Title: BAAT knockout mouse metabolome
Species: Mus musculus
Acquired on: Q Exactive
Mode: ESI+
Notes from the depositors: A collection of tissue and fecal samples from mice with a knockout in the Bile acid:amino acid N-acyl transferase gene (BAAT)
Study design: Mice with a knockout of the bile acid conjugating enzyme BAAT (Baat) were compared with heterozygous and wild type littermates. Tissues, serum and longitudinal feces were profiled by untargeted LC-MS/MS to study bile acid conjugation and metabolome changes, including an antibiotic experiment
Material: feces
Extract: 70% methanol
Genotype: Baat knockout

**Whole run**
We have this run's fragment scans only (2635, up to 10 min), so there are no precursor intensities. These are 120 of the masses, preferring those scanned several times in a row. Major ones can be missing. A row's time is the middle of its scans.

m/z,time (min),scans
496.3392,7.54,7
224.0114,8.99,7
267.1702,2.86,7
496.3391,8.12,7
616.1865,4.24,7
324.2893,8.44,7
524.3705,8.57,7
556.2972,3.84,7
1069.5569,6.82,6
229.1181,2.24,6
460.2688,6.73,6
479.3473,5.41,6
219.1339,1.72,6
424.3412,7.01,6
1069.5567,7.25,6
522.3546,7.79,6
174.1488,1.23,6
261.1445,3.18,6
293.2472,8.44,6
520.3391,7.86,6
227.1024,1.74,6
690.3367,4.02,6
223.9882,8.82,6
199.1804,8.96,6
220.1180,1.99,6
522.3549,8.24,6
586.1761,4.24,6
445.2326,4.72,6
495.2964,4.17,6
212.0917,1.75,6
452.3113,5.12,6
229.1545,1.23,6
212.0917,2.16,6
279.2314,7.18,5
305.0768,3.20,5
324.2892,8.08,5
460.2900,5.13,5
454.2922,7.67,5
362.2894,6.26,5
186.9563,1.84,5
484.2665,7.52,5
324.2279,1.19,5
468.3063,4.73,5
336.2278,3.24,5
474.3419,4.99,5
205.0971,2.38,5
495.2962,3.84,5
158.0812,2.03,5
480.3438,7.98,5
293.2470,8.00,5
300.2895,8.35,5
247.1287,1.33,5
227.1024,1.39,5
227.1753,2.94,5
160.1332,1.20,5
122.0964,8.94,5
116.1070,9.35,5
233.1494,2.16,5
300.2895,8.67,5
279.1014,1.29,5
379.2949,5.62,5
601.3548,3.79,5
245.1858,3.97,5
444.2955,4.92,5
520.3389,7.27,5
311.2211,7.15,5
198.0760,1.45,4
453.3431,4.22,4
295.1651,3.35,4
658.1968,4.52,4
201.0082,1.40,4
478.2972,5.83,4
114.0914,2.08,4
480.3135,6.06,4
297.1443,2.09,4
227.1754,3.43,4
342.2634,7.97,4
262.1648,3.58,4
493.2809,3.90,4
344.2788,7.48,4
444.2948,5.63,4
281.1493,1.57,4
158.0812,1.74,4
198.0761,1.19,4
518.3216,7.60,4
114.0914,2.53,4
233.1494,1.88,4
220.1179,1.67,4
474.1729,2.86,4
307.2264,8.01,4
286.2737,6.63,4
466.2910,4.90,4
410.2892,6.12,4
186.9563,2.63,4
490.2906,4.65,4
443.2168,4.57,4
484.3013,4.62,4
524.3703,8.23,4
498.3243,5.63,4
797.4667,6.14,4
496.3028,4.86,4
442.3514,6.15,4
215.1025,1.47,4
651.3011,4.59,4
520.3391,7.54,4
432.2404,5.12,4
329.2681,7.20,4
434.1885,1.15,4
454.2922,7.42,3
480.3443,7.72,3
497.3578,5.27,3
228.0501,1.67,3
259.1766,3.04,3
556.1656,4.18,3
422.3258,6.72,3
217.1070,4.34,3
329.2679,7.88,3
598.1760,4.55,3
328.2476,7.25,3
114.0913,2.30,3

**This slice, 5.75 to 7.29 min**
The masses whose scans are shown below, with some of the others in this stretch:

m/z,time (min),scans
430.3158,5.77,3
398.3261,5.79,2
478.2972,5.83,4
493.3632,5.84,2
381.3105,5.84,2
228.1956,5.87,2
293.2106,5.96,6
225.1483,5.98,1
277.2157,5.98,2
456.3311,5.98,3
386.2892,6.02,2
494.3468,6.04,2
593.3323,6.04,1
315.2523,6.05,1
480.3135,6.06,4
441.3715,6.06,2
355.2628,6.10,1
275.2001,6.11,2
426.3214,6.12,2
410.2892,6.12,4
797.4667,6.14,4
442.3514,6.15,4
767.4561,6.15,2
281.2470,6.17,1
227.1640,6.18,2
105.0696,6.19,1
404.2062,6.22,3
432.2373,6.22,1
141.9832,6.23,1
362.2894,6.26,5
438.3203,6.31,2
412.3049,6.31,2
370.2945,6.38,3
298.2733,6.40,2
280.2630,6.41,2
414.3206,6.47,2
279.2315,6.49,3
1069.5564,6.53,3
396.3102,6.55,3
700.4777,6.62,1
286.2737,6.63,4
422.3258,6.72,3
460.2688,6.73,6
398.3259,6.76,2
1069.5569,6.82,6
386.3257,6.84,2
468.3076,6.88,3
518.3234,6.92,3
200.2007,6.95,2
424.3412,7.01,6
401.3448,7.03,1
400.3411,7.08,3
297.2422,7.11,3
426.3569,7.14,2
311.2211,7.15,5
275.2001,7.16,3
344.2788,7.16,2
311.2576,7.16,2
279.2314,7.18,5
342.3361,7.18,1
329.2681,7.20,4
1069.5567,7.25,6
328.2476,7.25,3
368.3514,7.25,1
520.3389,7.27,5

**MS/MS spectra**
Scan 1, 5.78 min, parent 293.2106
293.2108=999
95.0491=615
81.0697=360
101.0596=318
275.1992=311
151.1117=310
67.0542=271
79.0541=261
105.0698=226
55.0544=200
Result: Composition C18H29O3+; not identified further. (p = 1.00).
Fragment ions:
- m/z 55.0544 C4H7+
- m/z 67.0542 C5H7+
- m/z 79.0541 C6H7+
- m/z 81.0697 C6H9+
- m/z 95.0491 C6H7O+
- m/z 101.0596 C5H9O2+
- m/z 105.0698 C8H9+
- m/z 151.1117 C10H15O+
- m/z 293.2108 C18H29O3+ (precursor)

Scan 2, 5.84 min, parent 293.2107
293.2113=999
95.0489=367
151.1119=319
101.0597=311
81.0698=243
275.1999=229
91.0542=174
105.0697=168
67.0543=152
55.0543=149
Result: Composition C18H29O3+; not identified further. (p = 1.00).
Fragment ions:
- m/z 55.0543 C4H7+
- m/z 67.0543 C5H7+
- m/z 81.0698 C6H9+
- m/z 91.0542 C7H7+
- m/z 95.0489 C6H7O+
- m/z 101.0597 C5H9O2+
- m/z 105.0697 C8H9+
- m/z 151.1119 C10H15O+
- m/z 275.1999 C18H27O2+
- m/z 293.2113 C18H29O3+ (precursor)

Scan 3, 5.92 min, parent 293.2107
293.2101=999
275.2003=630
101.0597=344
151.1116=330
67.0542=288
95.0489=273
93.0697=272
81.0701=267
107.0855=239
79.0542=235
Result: Composition C18H29O3+; not identified further. (p = 1.00).
Fragment ions:
- m/z 67.0542 C5H7+
- m/z 79.0542 C6H7+
- m/z 81.0701 C6H9+
- m/z 93.0697 C7H9+
- m/z 95.0489 C6H7O+
- m/z 101.0597 C5H9O2+
- m/z 107.0855 C8H11+
- m/z 151.1116 C10H15O+
- m/z 275.2003 C18H27O2+
- m/z 293.2101 C18H29O3+ (precursor)

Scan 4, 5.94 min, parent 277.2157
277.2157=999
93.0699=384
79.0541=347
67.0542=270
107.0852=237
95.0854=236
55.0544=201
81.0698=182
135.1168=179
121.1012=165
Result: Composition C18H29O2+; not identified further. (p = 1.00).
Fragment ions:
- m/z 55.0544 C4H7+
- m/z 67.0542 C5H7+
- m/z 79.0541 C6H7+
- m/z 81.0698 C6H9+
- m/z 93.0699 C7H9+
- m/z 95.0854 C7H11+
- m/z 107.0852 C8H11+
- m/z 121.1012 C9H13+
- m/z 135.1168 C10H15+
- m/z 277.2157 C18H29O2+ (precursor)

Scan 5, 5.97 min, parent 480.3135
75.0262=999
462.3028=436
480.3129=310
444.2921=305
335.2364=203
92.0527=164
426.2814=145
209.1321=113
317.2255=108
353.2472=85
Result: Level 3: related to the [M+H]+ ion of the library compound, CSCCNC1CCC2(C)C(C1)CC(O)C1C2CC(O)C2(C)C(C(C)CCC(=O)O)CCC12, with -H2 (-2.0157 Da). Ion C27H46NO4S+, neutral C27H45NO4S. The link is tentative.
Fragment ions:
- m/z 75.0262 C3H7S+
- m/z 92.0527 C3H10NS+
- m/z 209.1321 C16H17+
- m/z 317.2255 C24H29+
- m/z 335.2364 C24H31O+
- m/z 353.2472 C24H33O2+
- m/z 444.2921 C27H42NO2S+
- m/z 462.3028 C27H44NO3S+
- m/z 480.3129 C27H46NO4S+ (precursor)

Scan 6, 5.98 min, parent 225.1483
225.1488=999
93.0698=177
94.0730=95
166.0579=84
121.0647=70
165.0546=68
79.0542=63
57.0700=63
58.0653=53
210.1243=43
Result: Ion C13H21O3+, likely [M+H]+ of C13H20O3; structure open. (p = 0.82).
Fragment ions:
- m/z 57.0700 C4H9+
- m/z 79.0542 C6H7+
- m/z 93.0698 C7H9+
- m/z 121.0647 C8H9O+
- m/z 210.1243 C12H18O3+•
- m/z 225.1488 C13H21O3+ (precursor)

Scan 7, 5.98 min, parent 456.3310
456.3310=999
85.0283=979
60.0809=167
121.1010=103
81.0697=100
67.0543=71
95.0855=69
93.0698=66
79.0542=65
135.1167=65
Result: acylcarnitine; CAR 18:2;O2; C25H45NO6; [M+H]+.
Fragment ions:
- m/z 60.0809 C3H10N+
- m/z 67.0543 C5H7+
- m/z 79.0542 C6H7+
- m/z 81.0697 C6H9+
- m/z 85.0283 C4H5O2+
- m/z 93.0698 C7H9+
- m/z 95.0855 C7H11+
- m/z 121.1010 C9H13+
- m/z 135.1167 C10H15+
- m/z 456.3310 C25H46NO6+ (precursor)

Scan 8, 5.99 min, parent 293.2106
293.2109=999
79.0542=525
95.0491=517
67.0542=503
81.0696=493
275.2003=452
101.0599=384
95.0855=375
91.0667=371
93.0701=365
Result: Composition C18H29O3+; not identified further. (p = 1.00).
Fragment ions:
- m/z 67.0542 C5H7+
- m/z 79.0542 C6H7+
- m/z 81.0696 C6H9+
- m/z 93.0701 C7H9+
- m/z 95.0491 C6H7O+
- m/z 95.0855 C7H11+
- m/z 101.0599 C5H9O2+
- m/z 275.2003 C18H27O2+
- m/z 293.2109 C18H29O3+ (precursor)

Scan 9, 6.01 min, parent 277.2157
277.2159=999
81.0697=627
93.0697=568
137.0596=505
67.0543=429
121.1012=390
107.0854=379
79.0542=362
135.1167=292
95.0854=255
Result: Composition C18H29O2+; not identified further. (p = 1.00).
Fragment ions:
- m/z 67.0543 C5H7+
- m/z 79.0542 C6H7+
- m/z 81.0697 C6H9+
- m/z 93.0697 C7H9+
- m/z 95.0854 C7H11+
- m/z 107.0854 C8H11+
- m/z 121.1012 C9H13+
- m/z 135.1167 C10H15+
- m/z 137.0596 C8H9O2+
- m/z 277.2159 C18H29O2+ (precursor)

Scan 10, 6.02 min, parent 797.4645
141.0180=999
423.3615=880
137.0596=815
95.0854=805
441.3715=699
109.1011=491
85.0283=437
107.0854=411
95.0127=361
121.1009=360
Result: [M+H]+ of C42H68O14; a weak lead is Soyasaponin III, CC1(C)CC(O)C2(C)CCC3(C)C(=CCC4C5(C)CCC(OC6OC(C(=O)O)C(O)C(O)C6OC6OC(CO)C(O)C(O)C6O)C(C)(CO)C5CCC43C)C2C1 or something close to it. (p = 0.52).
Possible structures for C42H68O14 [M+H]+ (probability):
- 29% Soyasaponin III, CC1(C)CC(O)C2(C)CCC3(C)C(=CCC4C5(C)CCC(OC6OC(C(=O)O)C(O)C(O)C6OC6OC(CO)C(O)C(O)C6O)C(C)(CO)C5CCC43C)C2C1
- 71% none of these
Fragment ions:
- m/z 85.0283 C4H5O2+
- m/z 95.0127 C5H3O2+
- m/z 95.0854 C7H11+
- m/z 107.0854 C8H11+
- m/z 109.1011 C8H13+
- m/z 121.1009 C9H13+
- m/z 137.0596 C8H9O2+
- m/z 141.0180 C6H5O4+
- m/z 423.3615 C30H47O+
- m/z 441.3715 C30H49O2+

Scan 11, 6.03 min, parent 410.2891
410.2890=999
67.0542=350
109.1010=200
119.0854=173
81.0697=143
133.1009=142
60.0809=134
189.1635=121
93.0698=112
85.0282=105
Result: Ion C23H40NO5+, likely [M+H]+ of C23H39NO5; structure open. (p = 0.81).
Fragment ions:
- m/z 60.0809 C3H10N+
- m/z 67.0542 C5H7+
- m/z 81.0697 C6H9+
- m/z 85.0282 C4H5O2+
- m/z 93.0698 C7H9+
- m/z 109.1010 C8H13+
- m/z 119.0854 C9H11+
- m/z 133.1009 C10H13+
- m/z 189.1635 C14H21+
- m/z 410.2890 C23H40NO5+ (precursor)

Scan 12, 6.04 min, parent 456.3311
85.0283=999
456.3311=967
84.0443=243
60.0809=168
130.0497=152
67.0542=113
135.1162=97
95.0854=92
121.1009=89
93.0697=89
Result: CAR 18:2;O2, C25H45NO6, [M+H]+; acylcarnitine by its class-specific fragments. Only the carbons, unsaturation and extra oxygens of the chain are known.
Fragment ions:
- m/z 60.0809 C3H10N+
- m/z 67.0542 C5H7+
- m/z 84.0443 C4H6NO+
- m/z 85.0283 C4H5O2+
- m/z 93.0697 C7H9+
- m/z 95.0854 C7H11+
- m/z 121.1009 C9H13+
- m/z 130.0497 C5H8NO3+
- m/z 135.1162 C10H15+
- m/z 456.3311 C25H46NO6+ (precursor)

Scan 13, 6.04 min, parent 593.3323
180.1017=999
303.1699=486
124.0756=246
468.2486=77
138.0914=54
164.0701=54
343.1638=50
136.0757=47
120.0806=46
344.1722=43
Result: [M+H]+ of C33H44N4O6, probably Urobilinogen, CCC1=C(C)C(Cc2[nH]c(Cc3[nH]c(CC4NC(=O)C(C)=C4CC)c(C)c3CCC(=O)O)c(CCC(=O)O)c2C)NC1=O. (p = 0.71). Likely class: Tetrapyrroles and derivatives.
Possible structures for C33H44N4O6 [M+H]+ (probability):
- 71% Urobilinogen, CCC1=C(C)C(Cc2[nH]c(Cc3[nH]c(CC4NC(=O)C(C)=C4CC)c(C)c3CCC(=O)O)c(CCC(=O)O)c2C)NC1=O
- 6% CCC1=C(C)C(Cc2[nH]c(Cc3[nH]c(CC4NC(=O)C(CC)=C4C)c(C)c3CCC(=O)O)c(CCC(=O)O)c2C)NC1=O
- 23% none of these
Fragment ions:
- m/z 120.0806 C8H10N+
- m/z 124.0756 C7H10NO+
- m/z 136.0757 C8H10NO+
- m/z 138.0914 C8H12NO+
- m/z 164.0701 C9H10NO2+
- m/z 180.1017 C10H14NO2+
- m/z 303.1699 C17H23N2O3+
- m/z 343.1638 C19H23N2O4+
- m/z 468.2486 C26H34N3O5+

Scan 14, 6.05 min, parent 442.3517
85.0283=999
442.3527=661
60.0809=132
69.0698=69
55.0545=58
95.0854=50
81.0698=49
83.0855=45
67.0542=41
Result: CAR 18:1;O, C25H47NO5, [M+H]+; acylcarnitine by its class-specific fragments.
Fragment ions:
- m/z 55.0545 C4H7+
- m/z 60.0809 C3H10N+
- m/z 67.0542 C5H7+
- m/z 69.0698 C5H9+
- m/z 81.0698 C6H9+
- m/z 83.0855 C6H11+
- m/z 85.0283 C4H5O2+
- m/z 95.0854 C7H11+
- m/z 442.3527 C25H48NO5+ (precursor)

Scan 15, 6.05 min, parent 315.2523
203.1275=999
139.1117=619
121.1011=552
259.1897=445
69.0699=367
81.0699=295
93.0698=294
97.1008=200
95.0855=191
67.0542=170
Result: Putatively Dibutyl sebacate (C18H34O4, [M+H]+): O=C(CCCCCCCCC(=O)OCCCC)OCCCC.
Fragment ions:
- m/z 67.0542 C5H7+
- m/z 69.0699 C5H9+
- m/z 81.0699 C6H9+
- m/z 93.0698 C7H9+
- m/z 95.0855 C7H11+
- m/z 97.1008 C7H13+
- m/z 121.1011 C9H13+
- m/z 139.1117 C9H15O+
- m/z 203.1275 C10H19O4+
- m/z 259.1897 C14H27O4+ (piece *OC(=O)CCCCCCCCC(=O)OCCCC)

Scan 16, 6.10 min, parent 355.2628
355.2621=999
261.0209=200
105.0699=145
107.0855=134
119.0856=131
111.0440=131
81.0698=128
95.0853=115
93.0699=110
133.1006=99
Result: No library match. No confident formula. Low-mass fragments fit 133.1006 C10H13+, 119.0856 C9H11+, 111.0440 C6H7O2+, 107.0855 C8H11+, 105.0699 C8H9+, 95.0853 C7H11+, 93.0699 C7H9+, 81.0698 C6H9+.

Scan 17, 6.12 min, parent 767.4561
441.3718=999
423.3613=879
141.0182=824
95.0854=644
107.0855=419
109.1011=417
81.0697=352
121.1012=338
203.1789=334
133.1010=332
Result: Likely Soyasaponin IV, CC1(C)CC(O)C2(C)CCC3(C)C(=CCC4C5(C)CCC(OC6OC(C(=O)O)C(O)C(O)C6OC6OCC(O)C(O)C6O)C(C)(CO)C5CCC43C)C2C1 or a close isomer (C41H66O13, [M+H]+). (p = 0.90).
Possible structures for C41H66O13 [M+H]+ (probability):
- 18% Soyasaponin IV, CC1(C)CC(O)C2(C)CCC3(C)C(=CCC4C5(C)CCC(OC6OC(C(=O)O)C(O)C(O)C6OC6OCC(O)C(O)C6O)C(C)(CO)C5CCC43C)C2C1
- 82% none of these
Fragment ions:
- m/z 81.0697 C6H9+
- m/z 95.0854 C7H11+
- m/z 107.0855 C8H11+
- m/z 109.1011 C8H13+
- m/z 121.1012 C9H13+
- m/z 133.1010 C10H13+
- m/z 141.0182 C6H5O4+
- m/z 203.1789 C15H23+
- m/z 423.3613 C30H47O+
- m/z 441.3718 C30H49O2+

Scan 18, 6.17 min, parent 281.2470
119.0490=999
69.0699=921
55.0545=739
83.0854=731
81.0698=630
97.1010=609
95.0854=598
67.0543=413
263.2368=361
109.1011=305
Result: Composition C18H33O2+; not identified further. (p = 1.00).
Fragment ions:
- m/z 55.0545 C4H7+
- m/z 67.0543 C5H7+
- m/z 69.0699 C5H9+
- m/z 81.0698 C6H9+
- m/z 83.0854 C6H11+
- m/z 95.0854 C7H11+
- m/z 97.1010 C7H13+
- m/z 109.1011 C8H13+
- m/z 263.2368 C18H31O+

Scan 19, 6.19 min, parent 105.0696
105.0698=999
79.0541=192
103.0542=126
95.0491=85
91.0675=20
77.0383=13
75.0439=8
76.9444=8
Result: Composition C8H9+; not identified further.

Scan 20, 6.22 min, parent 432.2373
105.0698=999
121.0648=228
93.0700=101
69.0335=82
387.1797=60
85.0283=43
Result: Tentative composition C24H34NO6+. (p = 0.85).
Fragment ions:
- m/z 69.0335 C4H5O+
- m/z 85.0283 C4H5O2+
- m/z 93.0700 C7H9+
- m/z 105.0698 C8H9+
- m/z 121.0648 C8H9O+
- m/z 387.1797 C22H27O6+

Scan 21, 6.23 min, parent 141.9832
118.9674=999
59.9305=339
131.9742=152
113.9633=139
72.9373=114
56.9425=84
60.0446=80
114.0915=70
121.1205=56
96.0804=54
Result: Reads as inorganic or metal-containing ion. (p = 0.80)

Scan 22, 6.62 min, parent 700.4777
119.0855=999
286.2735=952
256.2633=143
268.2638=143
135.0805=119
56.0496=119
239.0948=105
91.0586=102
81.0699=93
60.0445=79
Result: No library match. Candidate ion formulas, none certain: C41H66NO8+, score 0.86. The first would be C41H65NO8 as [M+H]+. If C41H66NO8+: assigned product ions: 286.2735 C17H36NO2+, 268.2638 C17H34NO+, 256.2633 C16H34NO+, 135.0805 C9H11O+, 119.0855 C9H11+, 81.0699 C6H9+, 60.0445 C2H6NO+, 56.0496 C3H6N+.

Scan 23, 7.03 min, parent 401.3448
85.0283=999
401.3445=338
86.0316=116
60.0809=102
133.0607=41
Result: Composition C23H46NO4+; not identified further. (p = 0.97) Likely class: Fatty Acyls. What was isolated is the M+1 isotope of that ion.

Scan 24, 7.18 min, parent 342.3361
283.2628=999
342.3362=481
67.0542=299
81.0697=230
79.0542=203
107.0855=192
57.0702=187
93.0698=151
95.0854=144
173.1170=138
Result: Tentative composition C21H44NO2+. (p = 0.54).
Fragment ions:
- m/z 57.0702 C4H9+
- m/z 67.0542 C5H7+
- m/z 79.0542 C6H7+
- m/z 81.0697 C6H9+
- m/z 93.0698 C7H9+
- m/z 95.0854 C7H11+
- m/z 107.0855 C8H11+
- m/z 283.2628 C18H35O2+
- m/z 342.3362 C21H44NO2+ (precursor)

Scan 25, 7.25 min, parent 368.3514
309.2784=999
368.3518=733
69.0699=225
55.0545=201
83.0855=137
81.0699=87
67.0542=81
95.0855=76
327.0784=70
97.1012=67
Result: Tentatively the lipid FA 18:1 ester of choline (C23H46NO2, [M]+). (p = 0.63).
Fragment ions:
- m/z 55.0545 C4H7+
- m/z 67.0542 C5H7+
- m/z 69.0699 C5H9+
- m/z 81.0699 C6H9+
- m/z 83.0855 C6H11+
- m/z 95.0855 C7H11+
- m/z 97.1012 C7H13+
- m/z 309.2784 C20H37O2+
- m/z 368.3518 C23H46NO2+ (precursor)

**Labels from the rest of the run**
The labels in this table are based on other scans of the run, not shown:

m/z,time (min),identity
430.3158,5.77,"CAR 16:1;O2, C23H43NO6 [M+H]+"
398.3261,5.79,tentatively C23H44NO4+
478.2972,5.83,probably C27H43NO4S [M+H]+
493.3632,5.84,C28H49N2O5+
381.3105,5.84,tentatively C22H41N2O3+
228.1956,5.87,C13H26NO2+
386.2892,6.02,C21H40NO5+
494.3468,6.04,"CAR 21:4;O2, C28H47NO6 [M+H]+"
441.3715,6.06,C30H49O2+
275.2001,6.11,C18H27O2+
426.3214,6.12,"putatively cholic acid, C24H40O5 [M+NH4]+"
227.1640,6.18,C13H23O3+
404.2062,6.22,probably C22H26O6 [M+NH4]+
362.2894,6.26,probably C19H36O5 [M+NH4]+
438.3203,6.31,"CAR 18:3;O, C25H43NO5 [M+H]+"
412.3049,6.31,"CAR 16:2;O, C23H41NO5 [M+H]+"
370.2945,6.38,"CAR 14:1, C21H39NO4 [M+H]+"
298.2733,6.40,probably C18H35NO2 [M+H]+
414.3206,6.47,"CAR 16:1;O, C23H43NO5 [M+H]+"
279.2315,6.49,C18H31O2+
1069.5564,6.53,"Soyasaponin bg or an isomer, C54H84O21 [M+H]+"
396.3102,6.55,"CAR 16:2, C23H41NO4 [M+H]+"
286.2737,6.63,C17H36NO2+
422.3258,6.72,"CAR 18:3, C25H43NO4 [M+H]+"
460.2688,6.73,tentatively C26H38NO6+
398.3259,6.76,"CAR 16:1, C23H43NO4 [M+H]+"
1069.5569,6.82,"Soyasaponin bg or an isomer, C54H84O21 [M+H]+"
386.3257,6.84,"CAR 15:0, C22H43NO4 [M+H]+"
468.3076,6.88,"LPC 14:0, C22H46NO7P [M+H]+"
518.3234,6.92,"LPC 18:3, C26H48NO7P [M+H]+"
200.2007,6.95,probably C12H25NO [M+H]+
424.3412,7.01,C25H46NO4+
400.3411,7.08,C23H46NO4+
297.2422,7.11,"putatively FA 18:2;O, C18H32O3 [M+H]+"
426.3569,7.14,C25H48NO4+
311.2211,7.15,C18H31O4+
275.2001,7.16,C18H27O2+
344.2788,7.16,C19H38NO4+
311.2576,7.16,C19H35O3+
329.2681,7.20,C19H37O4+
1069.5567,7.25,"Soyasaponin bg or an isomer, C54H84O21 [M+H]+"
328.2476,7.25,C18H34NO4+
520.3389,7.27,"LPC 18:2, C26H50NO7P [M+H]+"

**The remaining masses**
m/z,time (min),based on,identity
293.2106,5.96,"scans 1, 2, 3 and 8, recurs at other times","C18H29O3+ (perhaps background, or a peak's tail)"
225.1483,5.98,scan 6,probably C13H20O3 [M+H]+
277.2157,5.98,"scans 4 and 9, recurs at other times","C18H29O2+ (perhaps background, or a peak's tail)"
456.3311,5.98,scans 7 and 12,"CAR 18:2;O2, C25H45NO6 [M+H]+"
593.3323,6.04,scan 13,"likely Urobilinogen, C33H44N4O6 [M+H]+"
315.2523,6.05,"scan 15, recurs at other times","putatively Dibutyl sebacate, C18H34O4 [M+H]+, usually a lab contaminant (perhaps background, or a peak's tail)"
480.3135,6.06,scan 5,probably C27H45NO4S [M+H]+
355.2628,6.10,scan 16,not assigned
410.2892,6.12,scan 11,probably C23H39NO5 [M+H]+
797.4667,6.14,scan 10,"tentatively Soyasaponin III or an isomer, C42H68O14 [M+H]+"
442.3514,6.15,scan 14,"CAR 18:1;O, C25H47NO5 [M+H]+"
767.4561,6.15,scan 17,"likely Soyasaponin IV or an isomer, C41H66O13 [M+H]+"
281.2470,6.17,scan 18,C18H33O2+
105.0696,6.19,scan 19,probably C8H9+
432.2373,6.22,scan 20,tentatively C24H34NO6+
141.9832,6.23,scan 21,probably an inorganic or metal-containing ion
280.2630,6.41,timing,probably [M+H-H2O]+ of the molecule that gives 298.2733 (C18H35NO2)
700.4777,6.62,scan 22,not assigned
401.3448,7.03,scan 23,perhaps an isotope peak of C23H46NO4+
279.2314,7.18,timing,probably [M+H-H2O]+ of the molecule that gives 297.2422 (putatively FA 18:2;O)
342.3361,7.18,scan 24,tentatively C21H44NO2+
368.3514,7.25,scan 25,"tentatively FA 18:1 ester of choline, C23H46NO2 [M]+"

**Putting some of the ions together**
- At 6.40 min, 2 masses probably come from one molecule, C18H35NO2: 298.2733 [M+H]+ and 280.2630 [M+H-H2O]+.
- At 7.11 min, 2 masses probably come from one molecule, putatively FA 18:2;O (C18H32O3): 297.2422 [M+H]+ and 279.2314 [M+H-H2O]+.